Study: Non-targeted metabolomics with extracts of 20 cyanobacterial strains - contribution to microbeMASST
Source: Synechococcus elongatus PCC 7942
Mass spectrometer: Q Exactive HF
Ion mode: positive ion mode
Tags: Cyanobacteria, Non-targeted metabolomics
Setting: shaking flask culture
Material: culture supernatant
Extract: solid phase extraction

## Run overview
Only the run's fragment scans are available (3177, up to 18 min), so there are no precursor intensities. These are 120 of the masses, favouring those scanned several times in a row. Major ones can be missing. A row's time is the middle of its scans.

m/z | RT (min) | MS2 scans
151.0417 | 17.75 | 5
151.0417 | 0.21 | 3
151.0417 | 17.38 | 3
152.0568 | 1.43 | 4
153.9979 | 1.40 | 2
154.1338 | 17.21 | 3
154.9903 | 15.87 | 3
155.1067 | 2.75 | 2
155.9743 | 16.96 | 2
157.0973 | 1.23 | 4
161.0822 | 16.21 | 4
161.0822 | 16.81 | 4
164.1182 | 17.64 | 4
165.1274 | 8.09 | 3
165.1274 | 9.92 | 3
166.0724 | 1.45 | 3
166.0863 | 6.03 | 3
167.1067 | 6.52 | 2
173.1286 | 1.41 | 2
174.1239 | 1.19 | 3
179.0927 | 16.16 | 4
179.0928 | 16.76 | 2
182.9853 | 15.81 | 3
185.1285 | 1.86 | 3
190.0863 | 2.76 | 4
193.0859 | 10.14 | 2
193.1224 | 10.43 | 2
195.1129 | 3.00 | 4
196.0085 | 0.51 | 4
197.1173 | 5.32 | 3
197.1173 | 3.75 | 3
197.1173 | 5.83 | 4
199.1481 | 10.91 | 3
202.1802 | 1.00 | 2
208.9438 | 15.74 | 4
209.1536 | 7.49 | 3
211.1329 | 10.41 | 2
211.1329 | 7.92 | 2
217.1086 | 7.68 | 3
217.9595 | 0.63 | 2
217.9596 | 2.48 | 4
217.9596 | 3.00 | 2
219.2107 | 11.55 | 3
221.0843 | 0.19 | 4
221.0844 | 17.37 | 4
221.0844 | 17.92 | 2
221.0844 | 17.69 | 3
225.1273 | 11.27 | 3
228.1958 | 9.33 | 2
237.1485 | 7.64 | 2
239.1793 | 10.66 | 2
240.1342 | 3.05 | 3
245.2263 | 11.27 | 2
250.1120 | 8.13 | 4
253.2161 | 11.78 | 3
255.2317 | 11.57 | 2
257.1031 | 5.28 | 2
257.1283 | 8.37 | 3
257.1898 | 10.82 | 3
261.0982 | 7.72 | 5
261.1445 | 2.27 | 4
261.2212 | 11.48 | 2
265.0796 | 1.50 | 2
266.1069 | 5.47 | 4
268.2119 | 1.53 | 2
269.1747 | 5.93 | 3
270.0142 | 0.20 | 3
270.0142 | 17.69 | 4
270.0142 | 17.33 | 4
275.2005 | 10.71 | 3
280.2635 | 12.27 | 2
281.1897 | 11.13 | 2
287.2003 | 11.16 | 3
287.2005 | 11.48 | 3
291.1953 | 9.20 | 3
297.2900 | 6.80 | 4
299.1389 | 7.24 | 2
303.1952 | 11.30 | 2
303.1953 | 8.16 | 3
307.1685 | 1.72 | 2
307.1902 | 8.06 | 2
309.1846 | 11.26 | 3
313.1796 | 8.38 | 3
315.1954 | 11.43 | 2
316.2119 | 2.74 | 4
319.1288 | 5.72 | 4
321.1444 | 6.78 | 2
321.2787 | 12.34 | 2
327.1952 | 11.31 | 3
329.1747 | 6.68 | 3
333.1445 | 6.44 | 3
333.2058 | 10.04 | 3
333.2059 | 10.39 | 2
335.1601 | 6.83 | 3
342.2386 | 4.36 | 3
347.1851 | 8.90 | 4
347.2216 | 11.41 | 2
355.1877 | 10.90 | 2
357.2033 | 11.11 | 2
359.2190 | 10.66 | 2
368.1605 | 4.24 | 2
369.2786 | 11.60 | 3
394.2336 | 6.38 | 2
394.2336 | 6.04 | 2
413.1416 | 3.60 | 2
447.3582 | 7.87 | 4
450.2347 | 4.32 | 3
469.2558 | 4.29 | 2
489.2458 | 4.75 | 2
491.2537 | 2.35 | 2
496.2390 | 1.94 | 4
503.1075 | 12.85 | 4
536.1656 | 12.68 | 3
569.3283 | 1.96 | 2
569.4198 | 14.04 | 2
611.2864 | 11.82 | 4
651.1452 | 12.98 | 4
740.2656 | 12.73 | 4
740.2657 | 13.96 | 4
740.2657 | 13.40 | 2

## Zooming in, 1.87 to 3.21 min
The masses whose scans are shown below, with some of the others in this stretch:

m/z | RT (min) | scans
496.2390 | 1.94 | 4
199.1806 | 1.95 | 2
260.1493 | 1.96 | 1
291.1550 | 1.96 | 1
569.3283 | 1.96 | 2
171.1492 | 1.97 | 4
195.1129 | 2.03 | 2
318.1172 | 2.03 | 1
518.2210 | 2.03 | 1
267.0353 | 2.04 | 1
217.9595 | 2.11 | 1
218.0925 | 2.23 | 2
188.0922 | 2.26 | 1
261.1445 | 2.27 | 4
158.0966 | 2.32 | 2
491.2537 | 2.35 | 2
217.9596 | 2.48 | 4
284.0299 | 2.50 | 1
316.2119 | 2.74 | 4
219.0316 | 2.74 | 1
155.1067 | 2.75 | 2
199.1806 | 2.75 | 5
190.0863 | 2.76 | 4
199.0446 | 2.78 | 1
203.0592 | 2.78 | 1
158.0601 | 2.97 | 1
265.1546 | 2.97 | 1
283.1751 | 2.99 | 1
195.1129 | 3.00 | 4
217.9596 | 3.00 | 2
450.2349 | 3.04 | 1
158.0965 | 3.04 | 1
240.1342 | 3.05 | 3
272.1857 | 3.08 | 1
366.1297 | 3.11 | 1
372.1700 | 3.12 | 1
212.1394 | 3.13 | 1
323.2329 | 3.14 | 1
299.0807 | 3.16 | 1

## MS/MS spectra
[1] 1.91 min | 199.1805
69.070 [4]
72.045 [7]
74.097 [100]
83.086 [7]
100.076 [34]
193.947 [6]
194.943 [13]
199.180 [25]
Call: Ion C11H23N2O+, likely [M+H]+ of C11H22N2O; structure open. Likely class: Organic carbonic acids and derivatives.
Peak formulas, by exact mass: 199.180 precursor; 100.076 C5H10NO+; 83.086 C6H11+; 74.097 C4H12N+; 72.045 C3H6NO+; 69.070 C5H9+
Ranked candidates for C11H22N2O [M+H]+: 3-cyclohexyl-1,1-diethylurea, CCN(CC)C(=O)NC1CCCCC1 20%; other 80%

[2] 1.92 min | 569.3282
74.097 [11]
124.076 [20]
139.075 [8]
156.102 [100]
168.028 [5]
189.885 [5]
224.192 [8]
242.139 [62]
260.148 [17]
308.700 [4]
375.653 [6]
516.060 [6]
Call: Fragments with one fitting formula: 124.076 C7H10NO+, 74.097 C4H12N+. Formula: undetermined. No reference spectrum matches.

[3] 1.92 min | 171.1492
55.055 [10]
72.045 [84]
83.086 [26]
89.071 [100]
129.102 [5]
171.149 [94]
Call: Ion C9H19N2O+, likely [M+H]+ of C9H18N2O; structure open.
Peak formulas, by exact mass: 171.149 precursor; 129.102 C6H13N2O+; 89.071 C3H9N2O+; 83.086 C6H11+; 72.045 C3H6NO+; 55.055 C4H7+
Ranked candidates for C9H18N2O [M+H]+: 3-Cyclohexyl-1,1-dimethylurea, CN(C)C(=O)NC1CCCCC1 28%; other 72%

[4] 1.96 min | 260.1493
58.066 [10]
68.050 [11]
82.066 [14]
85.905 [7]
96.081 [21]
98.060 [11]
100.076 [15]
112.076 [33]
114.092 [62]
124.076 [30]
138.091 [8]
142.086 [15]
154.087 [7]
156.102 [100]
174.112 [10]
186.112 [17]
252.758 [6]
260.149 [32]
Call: Ion formula C12H22NO5+; adduct and structure open.
Peak formulas, by exact mass: 260.149 precursor; 186.112 C9H16NO3+; 174.112 C8H16NO3+; 156.102 C8H14NO2+; 154.087 C8H12NO2+; 142.086 C7H12NO2+; 124.076 C7H10NO+; 114.092 C6H12NO+; 112.076 C6H10NO+; 100.076 C5H10NO+; 98.060 C5H8NO+; 96.081 C6H10N+; 82.066 C5H8N+; 68.050 C4H6N+; 58.066 C3H8N+

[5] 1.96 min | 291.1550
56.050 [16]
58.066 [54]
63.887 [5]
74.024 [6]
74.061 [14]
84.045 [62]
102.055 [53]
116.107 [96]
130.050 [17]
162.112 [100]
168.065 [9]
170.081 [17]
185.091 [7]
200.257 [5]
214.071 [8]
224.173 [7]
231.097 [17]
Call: Ion C12H23N2O6+, likely [M+H]+ of C12H22N2O6; structure open. Likely class: Carboxylic acids and derivatives.
Peak formulas, by exact mass: 214.071 C9H12NO5+; 170.081 C8H12NO3+; 162.112 C7H16NO3+; 130.050 C5H8NO3+; 116.107 C6H14NO+; 102.055 C4H8NO2+; 84.045 C4H6NO+; 74.061 C3H8NO+; 74.024 C2H4NO2+; 58.066 C3H8N+; 56.050 C3H6N+
Ranked candidates for C12H22N2O6 [M+H]+: CCCOCCC(NC(=O)CCC(N)C(=O)O)C(=O)O (in silico) 16%; other 84%

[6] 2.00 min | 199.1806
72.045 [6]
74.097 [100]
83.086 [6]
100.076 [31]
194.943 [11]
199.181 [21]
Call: Ion C11H23N2O+, likely [M+H]+ of C11H22N2O; structure open. Likely class: Organic carbonic acids and derivatives.
Peak formulas, by exact mass: 199.181 precursor; 100.076 C5H10NO+; 83.086 C6H11+; 74.097 C4H12N+; 72.045 C3H6NO+
Ranked candidates for C11H22N2O [M+H]+: 3-cyclohexyl-1,1-diethylurea, CCN(CC)C(=O)NC1CCCCC1 20%; other 80%

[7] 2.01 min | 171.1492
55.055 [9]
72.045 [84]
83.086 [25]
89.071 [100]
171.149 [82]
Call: Ion C9H19N2O+, likely [M+H]+ of C9H18N2O; structure open.
Peak formulas, by exact mass: 171.149 precursor; 89.071 C3H9N2O+; 83.086 C6H11+; 72.045 C3H6NO+; 55.055 C4H7+
Ranked candidates for C9H18N2O [M+H]+: 3-Cyclohexyl-1,1-dimethylurea, CN(C)C(=O)NC1CCCCC1 28%; other 72%

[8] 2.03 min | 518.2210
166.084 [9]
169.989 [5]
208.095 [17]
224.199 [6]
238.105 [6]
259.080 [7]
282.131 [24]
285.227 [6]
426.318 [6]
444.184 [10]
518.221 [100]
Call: Best ion formula, uncertain: C21H37NNaO12+. Likely class: Organooxygen compounds. Another ion of the same compound would help confirm this.
Peak formulas, by exact mass: 518.221 precursor; 444.184 C18H31NNaO10+; 282.131 C12H21NNaO5+; 259.080 C9H16NaO7+; 238.105 C10H17NNaO4+; 224.199 C12H27NNaO+; 208.095 C9H15NNaO3+; 166.084 C7H13NNaO2+

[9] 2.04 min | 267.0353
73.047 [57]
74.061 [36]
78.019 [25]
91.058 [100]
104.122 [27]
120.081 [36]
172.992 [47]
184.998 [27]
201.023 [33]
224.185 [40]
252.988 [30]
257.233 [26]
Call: Formula: undetermined. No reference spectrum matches.

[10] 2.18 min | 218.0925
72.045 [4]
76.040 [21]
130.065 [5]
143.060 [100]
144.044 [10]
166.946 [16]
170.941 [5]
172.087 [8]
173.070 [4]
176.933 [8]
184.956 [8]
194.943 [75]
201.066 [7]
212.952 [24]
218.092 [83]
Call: Precursor loses C2H5NO2 to 143.060. Fragments with one fitting formula: 172.087 C10H10N3+, 144.044 C9H6NO+, 143.060 C9H7N2+, 76.040 C2H6NO2+. Formula: undetermined. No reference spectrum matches.

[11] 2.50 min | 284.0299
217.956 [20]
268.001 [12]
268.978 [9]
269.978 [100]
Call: Likely inorganic or metal-containing ion.

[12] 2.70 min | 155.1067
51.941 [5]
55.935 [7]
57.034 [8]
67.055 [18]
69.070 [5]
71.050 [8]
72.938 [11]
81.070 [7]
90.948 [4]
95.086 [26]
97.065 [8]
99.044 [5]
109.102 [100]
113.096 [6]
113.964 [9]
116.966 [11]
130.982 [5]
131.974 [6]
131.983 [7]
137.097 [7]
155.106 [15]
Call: Ion C9H15O2+, likely [M+H]+ of C9H14O2; structure open.
Peak formulas, by exact mass: 155.106 precursor; 137.097 C9H13O+; 113.096 C7H13O+; 109.102 C8H13+; 99.044 C5H7O2+; 97.065 C6H9O+; 95.086 C7H11+; 81.070 C6H9+; 71.050 C4H7O+; 69.070 C5H9+; 67.055 C5H7+; 57.034 C3H5O+

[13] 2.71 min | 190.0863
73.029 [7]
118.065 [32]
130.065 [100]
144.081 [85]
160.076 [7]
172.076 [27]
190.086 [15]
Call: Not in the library, but it fragments like Indolelactic acid (O=C(O)C(O)Cc1c[nH]c2ccccc12) offset by -15.9949 = -O. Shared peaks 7, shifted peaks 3. Formula C11H11NO2, [M+H]+. Treat the relationship as a lead only.
Peak formulas, by exact mass: 190.086 precursor; 172.076 C11H10NO+; 160.076 C10H10NO+; 144.081 C10H10N+; 130.065 C9H8N+; 118.065 C8H8N+

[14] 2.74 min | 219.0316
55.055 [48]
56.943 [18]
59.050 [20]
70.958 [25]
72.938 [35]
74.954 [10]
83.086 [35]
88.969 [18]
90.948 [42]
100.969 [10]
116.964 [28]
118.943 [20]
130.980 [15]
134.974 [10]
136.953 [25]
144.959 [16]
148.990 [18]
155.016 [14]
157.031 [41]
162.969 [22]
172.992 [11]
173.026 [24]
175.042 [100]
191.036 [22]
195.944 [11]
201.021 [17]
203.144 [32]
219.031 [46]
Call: Reads as iron adduct ion (FeC7H15O4+).

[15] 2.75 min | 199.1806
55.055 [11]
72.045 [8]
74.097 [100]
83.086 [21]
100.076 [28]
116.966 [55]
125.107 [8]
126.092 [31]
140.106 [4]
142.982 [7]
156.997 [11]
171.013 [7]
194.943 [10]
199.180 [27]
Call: Best ion formula, uncertain: C11H23N2O+.
Peak formulas, by exact mass: 199.180 precursor; 126.092 C7H12NO+; 125.107 C7H13N2+; 100.076 C5H10NO+; 83.086 C6H11+; 74.097 C4H12N+; 72.045 C3H6NO+; 55.055 C4H7+
Ranked candidates for C11H22N2O [M+H]+: 3-cyclohexyl-1,1-diethylurea, CCN(CC)C(=O)NC1CCCCC1 15%; other 85%

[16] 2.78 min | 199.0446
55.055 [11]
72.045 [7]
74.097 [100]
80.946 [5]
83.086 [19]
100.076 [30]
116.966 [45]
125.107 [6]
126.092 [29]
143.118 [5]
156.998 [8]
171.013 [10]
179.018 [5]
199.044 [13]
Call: Formula: undetermined. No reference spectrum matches.

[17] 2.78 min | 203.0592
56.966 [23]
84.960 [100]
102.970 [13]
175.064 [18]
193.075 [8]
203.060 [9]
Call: Reads as calcium adduct ion (CaC7H15O4+).

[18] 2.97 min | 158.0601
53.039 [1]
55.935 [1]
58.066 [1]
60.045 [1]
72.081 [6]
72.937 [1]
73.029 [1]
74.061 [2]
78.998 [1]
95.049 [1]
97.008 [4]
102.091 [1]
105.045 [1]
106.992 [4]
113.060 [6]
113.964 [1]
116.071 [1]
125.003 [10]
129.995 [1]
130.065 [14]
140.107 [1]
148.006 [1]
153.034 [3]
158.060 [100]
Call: Best ion formula, uncertain: C10H8NO+. This spectrum alone may not be enough to confirm it.

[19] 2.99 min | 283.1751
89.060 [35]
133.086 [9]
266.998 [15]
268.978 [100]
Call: Best ion formula, uncertain: C12H27O7+. Another ion of the same compound would help confirm this. Much of the strong signal is not assigned to this ion.

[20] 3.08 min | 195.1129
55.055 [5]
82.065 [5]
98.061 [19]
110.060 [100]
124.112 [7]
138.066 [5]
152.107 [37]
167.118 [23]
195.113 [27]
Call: Ion formula C10H15N2O2+; adduct and structure open.
Peak formulas, by exact mass: 195.113 precursor; 167.118 C9H15N2O+; 152.107 C9H14NO+; 124.112 C8H14N+; 110.060 C6H8NO+; 98.061 C5H8NO+; 82.065 C5H8N+; 55.055 C4H7+

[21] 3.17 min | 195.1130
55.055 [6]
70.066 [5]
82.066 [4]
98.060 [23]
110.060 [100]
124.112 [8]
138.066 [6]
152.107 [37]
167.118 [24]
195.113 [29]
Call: Ion formula C10H15N2O2+; adduct and structure open.
Peak formulas, by exact mass: 195.113 precursor; 167.118 C9H15N2O+; 152.107 C9H14NO+; 124.112 C8H14N+; 110.060 C6H8NO+; 98.060 C5H8NO+; 82.066 C5H8N+; 70.066 C4H8N+; 55.055 C4H7+

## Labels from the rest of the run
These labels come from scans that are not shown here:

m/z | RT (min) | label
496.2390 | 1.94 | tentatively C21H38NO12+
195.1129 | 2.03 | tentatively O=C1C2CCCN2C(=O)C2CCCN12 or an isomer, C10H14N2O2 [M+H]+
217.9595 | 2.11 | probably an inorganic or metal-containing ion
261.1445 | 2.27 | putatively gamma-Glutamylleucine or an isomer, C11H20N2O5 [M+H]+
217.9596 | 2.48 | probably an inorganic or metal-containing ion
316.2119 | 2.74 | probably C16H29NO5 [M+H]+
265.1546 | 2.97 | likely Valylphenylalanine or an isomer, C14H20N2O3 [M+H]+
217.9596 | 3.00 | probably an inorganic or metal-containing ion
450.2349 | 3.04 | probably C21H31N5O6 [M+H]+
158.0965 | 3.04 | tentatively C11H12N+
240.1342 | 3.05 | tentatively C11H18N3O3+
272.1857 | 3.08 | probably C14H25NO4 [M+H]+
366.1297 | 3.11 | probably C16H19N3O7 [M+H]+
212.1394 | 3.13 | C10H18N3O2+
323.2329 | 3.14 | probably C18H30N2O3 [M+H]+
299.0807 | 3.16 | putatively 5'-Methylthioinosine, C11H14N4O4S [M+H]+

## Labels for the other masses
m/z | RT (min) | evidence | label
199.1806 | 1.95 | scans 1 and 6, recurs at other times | probably C11H22N2O [M+H]+ (perhaps background, or a peak's tail)
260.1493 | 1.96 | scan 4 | C12H22NO5+
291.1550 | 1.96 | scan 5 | probably C12H22N2O6 [M+H]+
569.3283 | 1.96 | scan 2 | no label
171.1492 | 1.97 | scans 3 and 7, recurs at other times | probably C9H18N2O [M+H]+ (perhaps background, or a peak's tail)
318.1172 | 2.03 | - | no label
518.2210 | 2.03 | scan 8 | tentatively C21H37NNaO12+
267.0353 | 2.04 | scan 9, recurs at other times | no label (perhaps background, or a peak's tail)
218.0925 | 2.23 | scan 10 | no label
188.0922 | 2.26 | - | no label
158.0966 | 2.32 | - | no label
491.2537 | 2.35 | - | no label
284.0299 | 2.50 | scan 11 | probably an inorganic or metal-containing ion
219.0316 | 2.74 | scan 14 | probably an iron adduct ion
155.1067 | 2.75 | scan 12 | probably C9H14O2 [M+H]+
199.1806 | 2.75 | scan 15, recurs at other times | tentatively C11H23N2O+ (perhaps background, or a peak's tail)
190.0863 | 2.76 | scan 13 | probably C11H11NO2 [M+H]+
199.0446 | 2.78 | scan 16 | no label
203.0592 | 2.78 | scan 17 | probably a calcium adduct ion
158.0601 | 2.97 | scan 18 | tentatively C10H8NO+
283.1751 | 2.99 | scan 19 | tentatively C12H27O7+ (the spectrum may be mixed)
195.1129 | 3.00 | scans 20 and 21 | C10H15N2O2+
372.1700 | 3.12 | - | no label